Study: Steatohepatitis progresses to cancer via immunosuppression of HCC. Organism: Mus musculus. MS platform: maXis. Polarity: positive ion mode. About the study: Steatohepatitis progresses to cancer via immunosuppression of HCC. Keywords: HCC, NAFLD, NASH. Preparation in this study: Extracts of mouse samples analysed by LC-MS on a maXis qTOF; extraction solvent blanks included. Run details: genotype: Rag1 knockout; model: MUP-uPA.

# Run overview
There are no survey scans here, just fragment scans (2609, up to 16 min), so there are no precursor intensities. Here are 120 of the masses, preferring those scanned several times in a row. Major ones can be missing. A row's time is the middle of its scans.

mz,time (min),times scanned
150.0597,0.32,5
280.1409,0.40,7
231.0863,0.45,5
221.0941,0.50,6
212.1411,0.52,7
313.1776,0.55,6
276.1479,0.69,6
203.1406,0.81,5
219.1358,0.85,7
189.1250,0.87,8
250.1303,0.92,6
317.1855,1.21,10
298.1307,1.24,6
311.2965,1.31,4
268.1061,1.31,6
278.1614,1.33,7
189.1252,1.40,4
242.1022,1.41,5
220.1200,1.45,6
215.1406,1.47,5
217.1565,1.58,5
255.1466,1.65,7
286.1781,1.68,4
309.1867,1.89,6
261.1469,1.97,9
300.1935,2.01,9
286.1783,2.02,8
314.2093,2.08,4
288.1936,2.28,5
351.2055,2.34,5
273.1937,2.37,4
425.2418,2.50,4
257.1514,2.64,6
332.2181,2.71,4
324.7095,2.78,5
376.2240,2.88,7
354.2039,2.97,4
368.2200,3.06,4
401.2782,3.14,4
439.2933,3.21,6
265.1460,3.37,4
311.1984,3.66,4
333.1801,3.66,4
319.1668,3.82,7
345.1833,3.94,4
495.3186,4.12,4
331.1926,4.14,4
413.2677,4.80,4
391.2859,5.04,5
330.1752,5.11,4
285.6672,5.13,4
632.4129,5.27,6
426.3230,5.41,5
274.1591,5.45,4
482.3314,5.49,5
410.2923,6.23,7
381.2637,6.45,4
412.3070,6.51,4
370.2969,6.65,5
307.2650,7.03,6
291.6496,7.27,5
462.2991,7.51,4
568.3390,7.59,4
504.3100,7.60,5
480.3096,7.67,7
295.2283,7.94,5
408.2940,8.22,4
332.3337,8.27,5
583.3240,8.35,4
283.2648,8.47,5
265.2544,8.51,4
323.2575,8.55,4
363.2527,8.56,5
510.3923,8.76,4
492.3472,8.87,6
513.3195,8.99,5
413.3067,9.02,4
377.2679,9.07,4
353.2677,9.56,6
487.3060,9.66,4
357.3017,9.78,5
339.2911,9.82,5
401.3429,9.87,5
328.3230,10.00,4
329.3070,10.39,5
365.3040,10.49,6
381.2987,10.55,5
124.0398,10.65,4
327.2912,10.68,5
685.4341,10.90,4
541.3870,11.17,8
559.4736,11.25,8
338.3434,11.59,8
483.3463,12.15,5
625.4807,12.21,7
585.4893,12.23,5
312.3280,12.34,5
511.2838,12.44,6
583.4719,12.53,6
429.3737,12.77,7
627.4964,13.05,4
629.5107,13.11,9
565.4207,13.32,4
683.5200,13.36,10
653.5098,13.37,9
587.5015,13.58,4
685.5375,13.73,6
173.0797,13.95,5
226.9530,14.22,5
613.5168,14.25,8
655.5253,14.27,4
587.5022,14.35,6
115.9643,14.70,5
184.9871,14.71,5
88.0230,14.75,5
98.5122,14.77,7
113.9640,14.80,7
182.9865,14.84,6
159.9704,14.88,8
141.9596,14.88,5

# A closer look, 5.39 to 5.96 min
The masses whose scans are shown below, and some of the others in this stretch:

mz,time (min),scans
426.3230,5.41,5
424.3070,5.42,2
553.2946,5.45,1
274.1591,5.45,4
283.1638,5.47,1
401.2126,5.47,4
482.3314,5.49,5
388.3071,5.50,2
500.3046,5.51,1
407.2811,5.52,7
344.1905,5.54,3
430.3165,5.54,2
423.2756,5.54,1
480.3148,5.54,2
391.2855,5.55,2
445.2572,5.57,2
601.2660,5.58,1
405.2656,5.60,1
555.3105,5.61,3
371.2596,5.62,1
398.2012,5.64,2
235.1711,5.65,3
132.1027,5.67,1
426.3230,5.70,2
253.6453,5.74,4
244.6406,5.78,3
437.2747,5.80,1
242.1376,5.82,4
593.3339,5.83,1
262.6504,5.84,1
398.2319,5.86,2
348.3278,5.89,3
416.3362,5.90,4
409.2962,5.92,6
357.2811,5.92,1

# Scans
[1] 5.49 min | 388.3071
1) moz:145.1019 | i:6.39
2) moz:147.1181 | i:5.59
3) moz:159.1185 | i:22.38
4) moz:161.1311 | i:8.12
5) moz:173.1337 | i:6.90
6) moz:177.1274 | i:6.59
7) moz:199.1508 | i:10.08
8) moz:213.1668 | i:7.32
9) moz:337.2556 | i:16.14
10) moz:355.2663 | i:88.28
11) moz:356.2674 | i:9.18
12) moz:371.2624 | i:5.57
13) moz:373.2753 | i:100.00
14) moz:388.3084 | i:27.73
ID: Ion formula probably C21H42NO5+. A better scan would help confirm this. Much of the strong signal is not assigned to this ion.

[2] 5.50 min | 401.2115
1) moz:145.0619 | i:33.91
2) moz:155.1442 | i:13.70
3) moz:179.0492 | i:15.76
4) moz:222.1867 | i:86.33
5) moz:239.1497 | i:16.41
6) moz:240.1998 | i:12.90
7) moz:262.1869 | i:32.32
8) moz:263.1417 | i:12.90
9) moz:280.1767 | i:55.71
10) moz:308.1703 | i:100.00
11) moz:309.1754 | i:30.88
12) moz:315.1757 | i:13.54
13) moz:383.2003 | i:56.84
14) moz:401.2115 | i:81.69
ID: C19H33N2O5S+; most likely C19H32N2O5S as [M+H]+. No structure assigned. (p = 0.77).
Peak formulas, by exact mass:
401.2115 = C19H33N2O5S+ (precursor)
383.2003 = C19H31N2O4S+ loss of H2O
308.1703 = C17H26NO2S+ loss of C2H7NO3
280.1767 = C16H26NOS+
262.1869 = C13H28NO2S+
240.1998 = C14H26NO2+
239.1497 = C14H23OS+
222.1867 = C14H24NO+
155.1442 = C10H19O+
145.0619 = C5H9N2O3+

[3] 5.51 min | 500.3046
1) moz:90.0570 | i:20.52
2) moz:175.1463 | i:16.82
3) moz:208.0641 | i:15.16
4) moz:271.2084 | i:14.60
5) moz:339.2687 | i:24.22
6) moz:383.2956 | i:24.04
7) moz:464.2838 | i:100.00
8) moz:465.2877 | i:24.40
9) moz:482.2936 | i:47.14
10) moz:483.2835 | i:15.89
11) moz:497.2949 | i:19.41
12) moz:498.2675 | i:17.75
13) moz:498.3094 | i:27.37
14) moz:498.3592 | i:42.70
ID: [M+H]+ of C26H45NO6S; a weak lead is Taurodeoxycholic acid, CC(CCC(=O)NCCS(=O)(=O)O)C1CCC2C3CCC4CC(O)CCC4(C)C3CC(O)C12C or something close to it. (p = 0.58). Class: Steroids and steroid derivatives.
Peak formulas, by exact mass:
483.2835 = C26H43O6S+ loss of NH3
482.2936 = C26H44NO5S+ loss of H2O
464.2838 = C26H42NO4S+ loss of 2 H2O
383.2956 = C23H43O2S+
339.2687 = C24H35O+
208.0641 = C7H14NO4S+
90.0570 = C3H8NO2+

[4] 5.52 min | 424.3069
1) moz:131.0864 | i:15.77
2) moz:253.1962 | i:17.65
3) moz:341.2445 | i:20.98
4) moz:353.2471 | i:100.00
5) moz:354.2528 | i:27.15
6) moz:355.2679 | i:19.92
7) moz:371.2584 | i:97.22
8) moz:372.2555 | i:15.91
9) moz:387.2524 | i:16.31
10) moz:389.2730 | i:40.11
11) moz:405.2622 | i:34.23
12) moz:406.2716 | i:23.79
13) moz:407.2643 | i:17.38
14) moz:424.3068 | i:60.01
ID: C24H42NO5+; most likely C24H38O5 as [M+NH4]+. No structure assigned. (p = 0.70). Class: Steroids and steroid derivatives.
Ranked candidates for C24H38O5 [M+NH4]+:
3-alpha-7-beta-12-keto, CC(CCC(=O)O)C1CCC2C3C(O)CC4CC(O)CCC4(C)C3CC(=O)C12C, p=0.14
7-Ketodeoxycholic acid, CC(CCC(=O)O)C1CCC2C3C(=O)CC4CC(O)CCC4(C)C3CC(O)C12C, p=0.11
3beta,7alpha,12alpha-Trihydroxychol-5-en-24-oic Acid, CC(CCC(=O)O)C1CCC2C3C(O)C=C4CC(O)CCC4(C)C3CC(O)C12C, p=0.06
not listed, p=0.69
Peak formulas, by exact mass:
424.3068 = C24H42NO5+ (precursor)
389.2730 = C24H37O4+ loss of H2O + NH3
372.2555 = C23H34NO3+
371.2584 = C24H35O3+ loss of 2 H2O + NH3
353.2471 = C24H33O2+
131.0864 = C10H11+

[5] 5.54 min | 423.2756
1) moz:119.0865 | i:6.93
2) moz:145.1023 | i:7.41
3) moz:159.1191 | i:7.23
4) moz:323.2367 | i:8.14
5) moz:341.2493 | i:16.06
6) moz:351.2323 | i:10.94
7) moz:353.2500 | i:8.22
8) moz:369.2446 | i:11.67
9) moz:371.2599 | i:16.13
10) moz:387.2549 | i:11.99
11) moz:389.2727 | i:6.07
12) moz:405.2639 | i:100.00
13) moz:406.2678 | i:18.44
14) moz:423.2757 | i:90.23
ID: C24H39O6+; most likely C24H38O6 as [M+H]+. No structure assigned. (p = 0.89).
Peak formulas, by exact mass:
423.2757 = C24H39O6+ (precursor)
405.2639 = C24H37O5+ loss of H2O
387.2549 = C24H35O4+ loss of 2 H2O
369.2446 = C24H33O3+ loss of 3 H2O
351.2323 = C24H31O2+
341.2493 = C23H33O2+
323.2367 = C23H31O+
159.1191 = C12H15+
145.1023 = C11H13+
119.0865 = C9H11+

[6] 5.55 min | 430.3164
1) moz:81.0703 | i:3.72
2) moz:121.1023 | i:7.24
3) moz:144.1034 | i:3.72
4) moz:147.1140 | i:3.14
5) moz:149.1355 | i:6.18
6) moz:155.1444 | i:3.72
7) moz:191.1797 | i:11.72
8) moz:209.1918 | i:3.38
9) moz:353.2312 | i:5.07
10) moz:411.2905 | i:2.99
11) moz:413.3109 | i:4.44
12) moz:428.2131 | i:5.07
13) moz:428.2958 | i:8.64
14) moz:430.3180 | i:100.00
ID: Composition C23H44NO6+; not identified further. A better scan would help confirm this.

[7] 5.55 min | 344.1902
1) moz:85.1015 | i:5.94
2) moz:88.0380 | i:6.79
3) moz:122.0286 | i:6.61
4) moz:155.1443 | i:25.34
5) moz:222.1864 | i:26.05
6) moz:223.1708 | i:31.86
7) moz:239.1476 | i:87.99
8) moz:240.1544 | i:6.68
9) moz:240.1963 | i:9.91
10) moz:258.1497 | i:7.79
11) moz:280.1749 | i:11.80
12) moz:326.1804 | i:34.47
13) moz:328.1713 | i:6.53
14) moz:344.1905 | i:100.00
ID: C17H30NO4S+; most likely C17H29NO4S as [M+H]+. No structure assigned. (p = 0.80).
Peak formulas, by exact mass:
344.1905 = C17H30NO4S+ (precursor)
326.1804 = C17H28NO3S+ loss of H2O
280.1749 = C16H26NOS+ loss of CH2O2 + H2O
258.1497 = C16H20NO2+
240.1963 = C14H26NO2+
239.1476 = C14H23OS+
223.1708 = C14H23O2+
222.1864 = C14H24NO+
155.1443 = C10H19O+
122.0286 = C3H8NO2S+
88.0380 = C3H6NO2+
85.1015 = C6H13+

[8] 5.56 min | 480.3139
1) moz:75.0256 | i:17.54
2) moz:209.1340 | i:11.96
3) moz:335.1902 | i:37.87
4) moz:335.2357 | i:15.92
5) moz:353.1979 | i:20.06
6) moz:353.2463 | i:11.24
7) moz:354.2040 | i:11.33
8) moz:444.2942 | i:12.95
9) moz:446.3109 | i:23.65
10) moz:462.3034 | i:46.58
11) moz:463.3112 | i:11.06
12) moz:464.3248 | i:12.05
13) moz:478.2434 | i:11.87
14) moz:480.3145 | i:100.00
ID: Ion formula probably C27H46NO4S+. A better scan would help confirm this. (p = 0.80).
Ranked candidates for C27H45NO4S [M+H]+:
CSCCNC(=O)CCC(C)C1CCC2C3C(=O)CC4CC(O)CCC4(C)C3CC(O)C12C, p=0.11
not listed, p=0.89
Peak formulas, by exact mass:
480.3145 = C27H46NO4S+ (precursor)
462.3034 = C27H44NO3S+ loss of H2O
444.2942 = C27H42NO2S+ loss of 2 H2O
353.2463 = C24H33O2+
335.2357 = C24H31O+
209.1340 = C16H17+
75.0256 = C3H7S+

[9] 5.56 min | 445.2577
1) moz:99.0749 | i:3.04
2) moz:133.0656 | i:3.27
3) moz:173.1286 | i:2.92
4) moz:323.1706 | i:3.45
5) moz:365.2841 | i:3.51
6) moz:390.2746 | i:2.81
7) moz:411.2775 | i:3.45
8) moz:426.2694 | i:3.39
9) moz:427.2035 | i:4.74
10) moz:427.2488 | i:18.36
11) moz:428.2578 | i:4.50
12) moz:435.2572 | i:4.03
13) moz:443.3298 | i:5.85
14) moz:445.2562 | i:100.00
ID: Comes out with scan 5, and together they fit one molecule, C24H38O6, as [M+H]+ there and [M+Na]+ here. That would make the ion C24H38NaO6+.

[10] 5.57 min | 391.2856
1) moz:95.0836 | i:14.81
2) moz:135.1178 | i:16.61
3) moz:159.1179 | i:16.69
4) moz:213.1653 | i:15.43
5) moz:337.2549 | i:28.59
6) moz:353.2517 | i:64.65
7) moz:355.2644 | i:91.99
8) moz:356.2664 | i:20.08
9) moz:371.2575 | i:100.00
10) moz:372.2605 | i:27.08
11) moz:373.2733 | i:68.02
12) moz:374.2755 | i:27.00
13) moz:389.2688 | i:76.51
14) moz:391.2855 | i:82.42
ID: Composition C24H39O4+; not identified further.

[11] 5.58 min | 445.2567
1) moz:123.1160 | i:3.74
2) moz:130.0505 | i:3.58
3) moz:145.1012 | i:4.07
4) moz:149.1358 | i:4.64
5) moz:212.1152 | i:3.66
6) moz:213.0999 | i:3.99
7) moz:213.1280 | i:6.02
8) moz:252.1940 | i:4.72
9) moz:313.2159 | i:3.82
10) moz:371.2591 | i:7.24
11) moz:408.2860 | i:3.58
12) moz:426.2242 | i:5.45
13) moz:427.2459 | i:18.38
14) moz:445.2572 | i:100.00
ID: Comes out with scan 5, and the two masses fit one molecule, C24H38O6, as [M+H]+ there and [M+Na]+ here. The ion is then C24H38NaO6+.

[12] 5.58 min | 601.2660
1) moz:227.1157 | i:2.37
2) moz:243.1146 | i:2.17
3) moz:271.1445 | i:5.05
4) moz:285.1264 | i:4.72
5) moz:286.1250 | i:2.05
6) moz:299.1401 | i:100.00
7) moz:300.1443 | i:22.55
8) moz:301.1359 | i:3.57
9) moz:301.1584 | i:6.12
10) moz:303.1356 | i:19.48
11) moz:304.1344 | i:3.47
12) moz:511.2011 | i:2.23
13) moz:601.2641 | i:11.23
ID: Composition C33H37N4O7+; not identified further. (p = 0.95).
Peak formulas, by exact mass:
601.2641 = C33H37N4O7+ (precursor)
303.1356 = C16H19N2O4+

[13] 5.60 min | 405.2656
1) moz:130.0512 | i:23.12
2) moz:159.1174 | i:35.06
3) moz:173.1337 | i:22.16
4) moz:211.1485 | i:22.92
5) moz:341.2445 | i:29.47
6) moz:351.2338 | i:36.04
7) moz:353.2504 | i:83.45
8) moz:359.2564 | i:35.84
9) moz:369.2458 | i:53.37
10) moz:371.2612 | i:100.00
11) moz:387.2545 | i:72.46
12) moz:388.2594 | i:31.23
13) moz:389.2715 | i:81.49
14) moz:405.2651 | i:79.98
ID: Appears at about the same time as scan 5, and the two masses fit one molecule, C24H38O6, as [M+H]+ there and [M+H-H2O]+ here. So this ion is probably C24H37O5+.
Ranked candidates for C24H36O5 [M+H]+:
6,7-diketolithocholic acid, CC(CCC(=O)O)C1CCC2C3C(=O)C(=O)C4CC(O)CCC4(C)C3CCC12C, p=0.05
3alpha-Hydroxy-1,7-dioxo-5beta-cholan-24-oic Acid, CC(CCC(=O)O)C1CCC2C3C(=O)CC4CC(O)CC(=O)C4(C)C3CCC12C, p=0.03
2beta,3beta-Dihydroxy-6-oxo-5alpha-chol-7-en-24-oic acid, CC(CCC(=O)O)C1CCC2C3=CC(=O)C4CC(O)C(O)CC4(C)C3CCC21C, p=0.03
not listed, p=0.89
Peak formulas, by exact mass:
405.2651 = C24H37O5+ (precursor)
387.2545 = C24H35O4+ loss of H2O
369.2458 = C24H33O3+ loss of 2 H2O
359.2564 = C23H35O3+ loss of CH2O2
351.2338 = C24H31O2+ loss of 3 H2O
211.1485 = C16H19+
173.1337 = C13H17+
159.1174 = C12H15+

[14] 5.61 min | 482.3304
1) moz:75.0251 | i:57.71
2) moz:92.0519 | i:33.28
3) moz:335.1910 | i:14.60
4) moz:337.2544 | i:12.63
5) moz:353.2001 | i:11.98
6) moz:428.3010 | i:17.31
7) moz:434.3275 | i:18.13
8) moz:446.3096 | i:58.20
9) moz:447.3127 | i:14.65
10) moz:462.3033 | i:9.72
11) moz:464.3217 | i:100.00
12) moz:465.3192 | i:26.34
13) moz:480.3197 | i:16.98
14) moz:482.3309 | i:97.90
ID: C27H48NO4S+; most likely C27H47NO4S as [M+H]+. No structure assigned. (p = 0.95). Class: Steroids and steroid derivatives.
Ranked candidates for C27H47NO4S [M+H]+:
CSCCNC(=O)CCC(C)C1CCC2C3C(O)C(O)C4CC(O)CCC4(C)C3CCC12C, p=0.26
CSCCNC(=O)CCC(C)C1CCC2C3C(O)CC4CC(O)CCC4(C)C3CC(O)C12C, p=0.11
CSCCNC1CCC2(C)C(C1)CC(O)C1C2CC(O)C2(C)C(C(C)CCC(=O)O)CCC12, p=0.07
not listed, p=0.56
Peak formulas, by exact mass:
482.3309 = C27H48NO4S+ (precursor)
464.3217 = C27H46NO3S+ loss of H2O
446.3096 = C27H44NO2S+ loss of 2 H2O
434.3275 = C26H44NO4+ loss of CH4S
428.3010 = C27H42NOS+ loss of 3 H2O
92.0519 = C3H10NS+

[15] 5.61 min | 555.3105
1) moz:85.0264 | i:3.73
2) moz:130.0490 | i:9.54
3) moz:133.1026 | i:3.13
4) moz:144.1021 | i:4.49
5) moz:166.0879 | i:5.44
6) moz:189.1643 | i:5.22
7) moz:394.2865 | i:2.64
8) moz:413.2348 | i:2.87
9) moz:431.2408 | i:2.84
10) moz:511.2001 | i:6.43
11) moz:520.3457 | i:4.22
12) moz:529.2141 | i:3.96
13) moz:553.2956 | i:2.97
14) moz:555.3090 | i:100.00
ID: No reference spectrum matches. No formula scored well.

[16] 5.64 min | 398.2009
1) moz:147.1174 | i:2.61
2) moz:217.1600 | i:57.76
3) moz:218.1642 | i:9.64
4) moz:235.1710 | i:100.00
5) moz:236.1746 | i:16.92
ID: Ion formula probably C20H32NO5S+. (p = 0.67).
Peak formulas, by exact mass:
235.1710 = C15H23O2+
217.1600 = C15H21O+

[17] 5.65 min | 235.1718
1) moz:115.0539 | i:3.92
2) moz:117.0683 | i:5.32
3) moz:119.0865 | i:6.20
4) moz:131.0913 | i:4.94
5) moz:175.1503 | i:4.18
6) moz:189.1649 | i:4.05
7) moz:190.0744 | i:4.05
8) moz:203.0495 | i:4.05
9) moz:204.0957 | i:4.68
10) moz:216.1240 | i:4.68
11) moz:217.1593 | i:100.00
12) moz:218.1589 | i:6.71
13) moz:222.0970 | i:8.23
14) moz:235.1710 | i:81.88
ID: C15H23O2+; most likely C15H22O2 as [M+H]+. No structure assigned. (p = 0.86).
Peak formulas, by exact mass:
235.1710 = C15H23O2+ (precursor)
217.1593 = C15H21O+ loss of H2O
189.1649 = C14H21+ loss of CH2O2
175.1503 = C13H19+ loss of C2H4O2
119.0865 = C9H11+

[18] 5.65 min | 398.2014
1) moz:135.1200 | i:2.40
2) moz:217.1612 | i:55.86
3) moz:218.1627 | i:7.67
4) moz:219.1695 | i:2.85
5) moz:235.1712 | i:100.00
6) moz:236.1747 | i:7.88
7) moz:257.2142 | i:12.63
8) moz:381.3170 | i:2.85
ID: Ion formula probably C20H32NO5S+. (p = 0.67).
Peak formulas, by exact mass:
257.2142 = C15H29O3+

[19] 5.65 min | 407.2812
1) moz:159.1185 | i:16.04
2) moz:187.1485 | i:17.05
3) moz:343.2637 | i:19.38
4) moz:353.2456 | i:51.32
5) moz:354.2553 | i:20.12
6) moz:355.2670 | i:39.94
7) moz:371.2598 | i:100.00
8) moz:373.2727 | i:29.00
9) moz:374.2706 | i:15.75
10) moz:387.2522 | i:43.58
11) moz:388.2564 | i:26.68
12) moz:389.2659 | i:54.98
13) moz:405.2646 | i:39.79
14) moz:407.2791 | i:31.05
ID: C24H39O5+; most likely C24H38O5 as [M+H]+. No structure assigned.

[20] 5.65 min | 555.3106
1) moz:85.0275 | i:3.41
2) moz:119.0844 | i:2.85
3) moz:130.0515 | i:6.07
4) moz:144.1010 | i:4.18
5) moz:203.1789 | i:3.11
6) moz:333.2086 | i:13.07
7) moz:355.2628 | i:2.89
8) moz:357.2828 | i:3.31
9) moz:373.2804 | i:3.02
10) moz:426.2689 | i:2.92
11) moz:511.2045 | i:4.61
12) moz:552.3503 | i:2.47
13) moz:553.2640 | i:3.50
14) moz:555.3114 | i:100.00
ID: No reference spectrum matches. No formula scored well. Neutral losses: C5H7NO3 to 426.2689.

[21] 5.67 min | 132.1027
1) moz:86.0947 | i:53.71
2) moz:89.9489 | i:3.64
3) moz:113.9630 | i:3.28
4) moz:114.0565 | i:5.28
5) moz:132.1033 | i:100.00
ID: Composition C6H14NO2+; not identified further. A better scan would help confirm this.

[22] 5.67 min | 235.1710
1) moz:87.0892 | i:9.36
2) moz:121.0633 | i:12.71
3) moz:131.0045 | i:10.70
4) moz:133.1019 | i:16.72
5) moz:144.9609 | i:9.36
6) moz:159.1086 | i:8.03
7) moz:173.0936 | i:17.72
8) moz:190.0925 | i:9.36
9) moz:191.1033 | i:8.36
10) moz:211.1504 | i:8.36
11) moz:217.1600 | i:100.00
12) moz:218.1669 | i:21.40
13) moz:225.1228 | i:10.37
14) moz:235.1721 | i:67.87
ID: Ion formula probably C15H23O2+. (p = 0.61).
Peak formulas, by exact mass:
235.1721 = C15H23O2+ (precursor)
217.1600 = C15H21O+ loss of H2O
133.1019 = C10H13+

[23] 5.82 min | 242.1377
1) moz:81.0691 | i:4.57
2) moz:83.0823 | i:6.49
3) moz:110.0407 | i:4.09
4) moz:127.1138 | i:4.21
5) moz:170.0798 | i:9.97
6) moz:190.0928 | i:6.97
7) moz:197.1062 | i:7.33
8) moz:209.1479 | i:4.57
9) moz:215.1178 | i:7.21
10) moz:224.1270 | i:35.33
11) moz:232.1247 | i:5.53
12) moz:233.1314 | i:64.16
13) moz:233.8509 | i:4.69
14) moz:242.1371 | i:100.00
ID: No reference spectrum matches. No formula scored well. Neutral losses: H2O to 224.1270.

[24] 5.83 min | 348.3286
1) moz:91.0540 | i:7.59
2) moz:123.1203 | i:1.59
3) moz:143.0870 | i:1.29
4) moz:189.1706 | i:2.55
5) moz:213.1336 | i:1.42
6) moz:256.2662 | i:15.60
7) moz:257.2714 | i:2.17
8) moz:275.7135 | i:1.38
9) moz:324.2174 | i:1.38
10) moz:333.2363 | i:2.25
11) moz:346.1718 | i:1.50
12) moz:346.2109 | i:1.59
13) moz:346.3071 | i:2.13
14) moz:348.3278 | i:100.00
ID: Ion formula probably C23H42NO+. (p = 0.83).
Peak formulas, by exact mass:
348.3278 = C23H42NO+ (precursor)
256.2662 = C16H34NO+ loss of C7H8
143.0870 = C11H11+
91.0540 = C7H7+

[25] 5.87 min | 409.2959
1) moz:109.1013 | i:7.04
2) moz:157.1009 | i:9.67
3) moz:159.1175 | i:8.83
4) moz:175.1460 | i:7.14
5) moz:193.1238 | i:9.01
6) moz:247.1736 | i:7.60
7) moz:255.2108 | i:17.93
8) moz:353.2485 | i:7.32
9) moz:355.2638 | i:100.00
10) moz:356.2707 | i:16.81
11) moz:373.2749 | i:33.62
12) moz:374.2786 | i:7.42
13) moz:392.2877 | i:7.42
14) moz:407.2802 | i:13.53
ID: C24H41O5+; most likely C24H40O5 as [M+H]+. No structure assigned. (p = 0.76). Class: Steroids and steroid derivatives.
Ranked candidates for C24H40O5 [M+H]+:
Muricholic acid, CC(CCC(=O)O)C1CCC2C3C(O)C(O)C4CC(O)CCC4(C)C3CCC12C, p=0.07
CC(CCC(=O)O)C1CC(O)C2C3CCC4CC(O)CCC4(C)C3C(O)CC12C, p=0.03
cholic acid, CC(CCC(=O)O)C1CCC2C3C(O)CC4CC(O)CCC4(C)C3CC(O)C12C, p=0.03
not listed, p=0.87
Peak formulas, by exact mass:
373.2749 = C24H37O3+ loss of 2 H2O
355.2638 = C24H35O2+ loss of 3 H2O
193.1238 = C12H17O2+
159.1175 = C12H15+
157.1009 = C12H13+
109.1013 = C8H13+

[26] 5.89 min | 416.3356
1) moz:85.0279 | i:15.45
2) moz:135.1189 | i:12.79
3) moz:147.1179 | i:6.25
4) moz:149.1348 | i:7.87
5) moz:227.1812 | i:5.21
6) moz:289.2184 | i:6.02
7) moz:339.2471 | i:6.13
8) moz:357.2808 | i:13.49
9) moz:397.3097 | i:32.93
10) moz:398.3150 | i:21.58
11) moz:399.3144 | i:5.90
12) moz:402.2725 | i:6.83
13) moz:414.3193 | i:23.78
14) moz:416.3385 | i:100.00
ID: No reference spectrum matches. No formula scored well. Low-mass fragments fit 149.1348 C11H17+, 135.1189 C10H15+.

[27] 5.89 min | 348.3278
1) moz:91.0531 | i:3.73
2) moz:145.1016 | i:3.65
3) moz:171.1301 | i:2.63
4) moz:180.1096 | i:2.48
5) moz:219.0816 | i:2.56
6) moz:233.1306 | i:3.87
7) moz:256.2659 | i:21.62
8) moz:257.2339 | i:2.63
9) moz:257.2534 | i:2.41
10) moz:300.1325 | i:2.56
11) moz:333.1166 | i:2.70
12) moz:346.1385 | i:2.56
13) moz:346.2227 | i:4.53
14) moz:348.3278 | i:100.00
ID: Ion formula probably C23H42NO+. A better scan would help confirm this.

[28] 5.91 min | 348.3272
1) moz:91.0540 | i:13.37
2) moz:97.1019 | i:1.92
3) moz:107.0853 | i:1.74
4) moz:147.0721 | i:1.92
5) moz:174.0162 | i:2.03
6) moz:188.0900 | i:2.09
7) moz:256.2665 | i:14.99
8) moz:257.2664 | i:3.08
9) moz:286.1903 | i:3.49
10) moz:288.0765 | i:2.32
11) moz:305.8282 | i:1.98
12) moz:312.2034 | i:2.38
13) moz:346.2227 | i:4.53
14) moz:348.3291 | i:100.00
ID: Ion formula probably C23H42NO+.

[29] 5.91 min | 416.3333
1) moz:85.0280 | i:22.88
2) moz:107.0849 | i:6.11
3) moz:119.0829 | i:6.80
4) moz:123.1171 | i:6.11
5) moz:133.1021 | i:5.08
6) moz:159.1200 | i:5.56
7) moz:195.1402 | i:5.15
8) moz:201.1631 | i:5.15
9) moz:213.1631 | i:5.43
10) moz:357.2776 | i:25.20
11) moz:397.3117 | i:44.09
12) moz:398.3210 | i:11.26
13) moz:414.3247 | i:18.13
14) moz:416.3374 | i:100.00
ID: Ion formula probably C23H46NO5+. A better scan would help confirm this.

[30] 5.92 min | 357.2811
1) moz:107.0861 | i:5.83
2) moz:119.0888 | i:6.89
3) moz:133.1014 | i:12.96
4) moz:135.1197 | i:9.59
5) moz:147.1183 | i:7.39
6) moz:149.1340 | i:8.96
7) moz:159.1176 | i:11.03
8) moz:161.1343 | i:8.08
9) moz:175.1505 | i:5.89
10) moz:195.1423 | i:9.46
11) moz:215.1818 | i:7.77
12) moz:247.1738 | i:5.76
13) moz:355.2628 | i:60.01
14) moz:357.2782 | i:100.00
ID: Composition C24H37O2+; not identified further.

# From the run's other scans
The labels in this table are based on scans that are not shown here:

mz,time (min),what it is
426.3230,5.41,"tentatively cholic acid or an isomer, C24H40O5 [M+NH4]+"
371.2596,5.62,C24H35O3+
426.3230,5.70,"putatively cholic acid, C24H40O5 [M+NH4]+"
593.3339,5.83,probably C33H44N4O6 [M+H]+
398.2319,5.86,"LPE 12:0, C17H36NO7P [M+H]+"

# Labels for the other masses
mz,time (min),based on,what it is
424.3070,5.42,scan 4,probably C24H38O5 [M+NH4]+
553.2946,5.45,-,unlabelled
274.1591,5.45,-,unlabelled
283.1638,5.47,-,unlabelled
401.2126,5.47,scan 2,probably C19H32N2O5S [M+H]+
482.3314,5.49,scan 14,probably C27H47NO4S [M+H]+
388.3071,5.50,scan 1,tentatively C21H42NO5+ (the spectrum may be mixed)
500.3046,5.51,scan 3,"tentatively Taurodeoxycholic acid or an isomer, C26H45NO6S [M+H]+"
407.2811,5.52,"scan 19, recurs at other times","probably C24H38O5 [M+H]+ (perhaps background, or a peak's tail)"
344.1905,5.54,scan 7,probably C17H29NO4S [M+H]+
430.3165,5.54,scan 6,probably C23H44NO6+
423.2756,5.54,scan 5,probably C24H38O6 [M+H]+
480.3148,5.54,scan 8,tentatively C27H46NO4S+
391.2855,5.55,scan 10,probably C24H39O4+
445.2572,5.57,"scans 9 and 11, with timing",probably [M+Na]+ of the molecule that gives 423.2756 (C24H38O6)
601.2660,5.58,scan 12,C33H37N4O7+
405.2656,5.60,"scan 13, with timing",probably [M+H-H2O]+ of the molecule that gives 423.2756 (C24H38O6)
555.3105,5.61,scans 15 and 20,unlabelled
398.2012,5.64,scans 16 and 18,tentatively C20H32NO5S+
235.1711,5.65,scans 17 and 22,probably C15H22O2 [M+H]+
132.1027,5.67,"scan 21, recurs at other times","probably C6H14NO2+ (perhaps background, or a peak's tail)"
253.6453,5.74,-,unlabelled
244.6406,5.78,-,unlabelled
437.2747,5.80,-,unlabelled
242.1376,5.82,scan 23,unlabelled
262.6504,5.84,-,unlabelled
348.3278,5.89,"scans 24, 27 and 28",tentatively C23H42NO+
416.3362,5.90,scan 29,tentatively C23H46NO5+
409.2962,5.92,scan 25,probably C24H40O5 [M+H]+
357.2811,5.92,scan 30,probably C24H37O2+

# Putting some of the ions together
- At 5.54 min, 3 masses probably come from one molecule, C24H38O6: 423.2756 [M+H]+, 445.2572 [M+Na]+ and 405.2656 [M+H-H2O]+.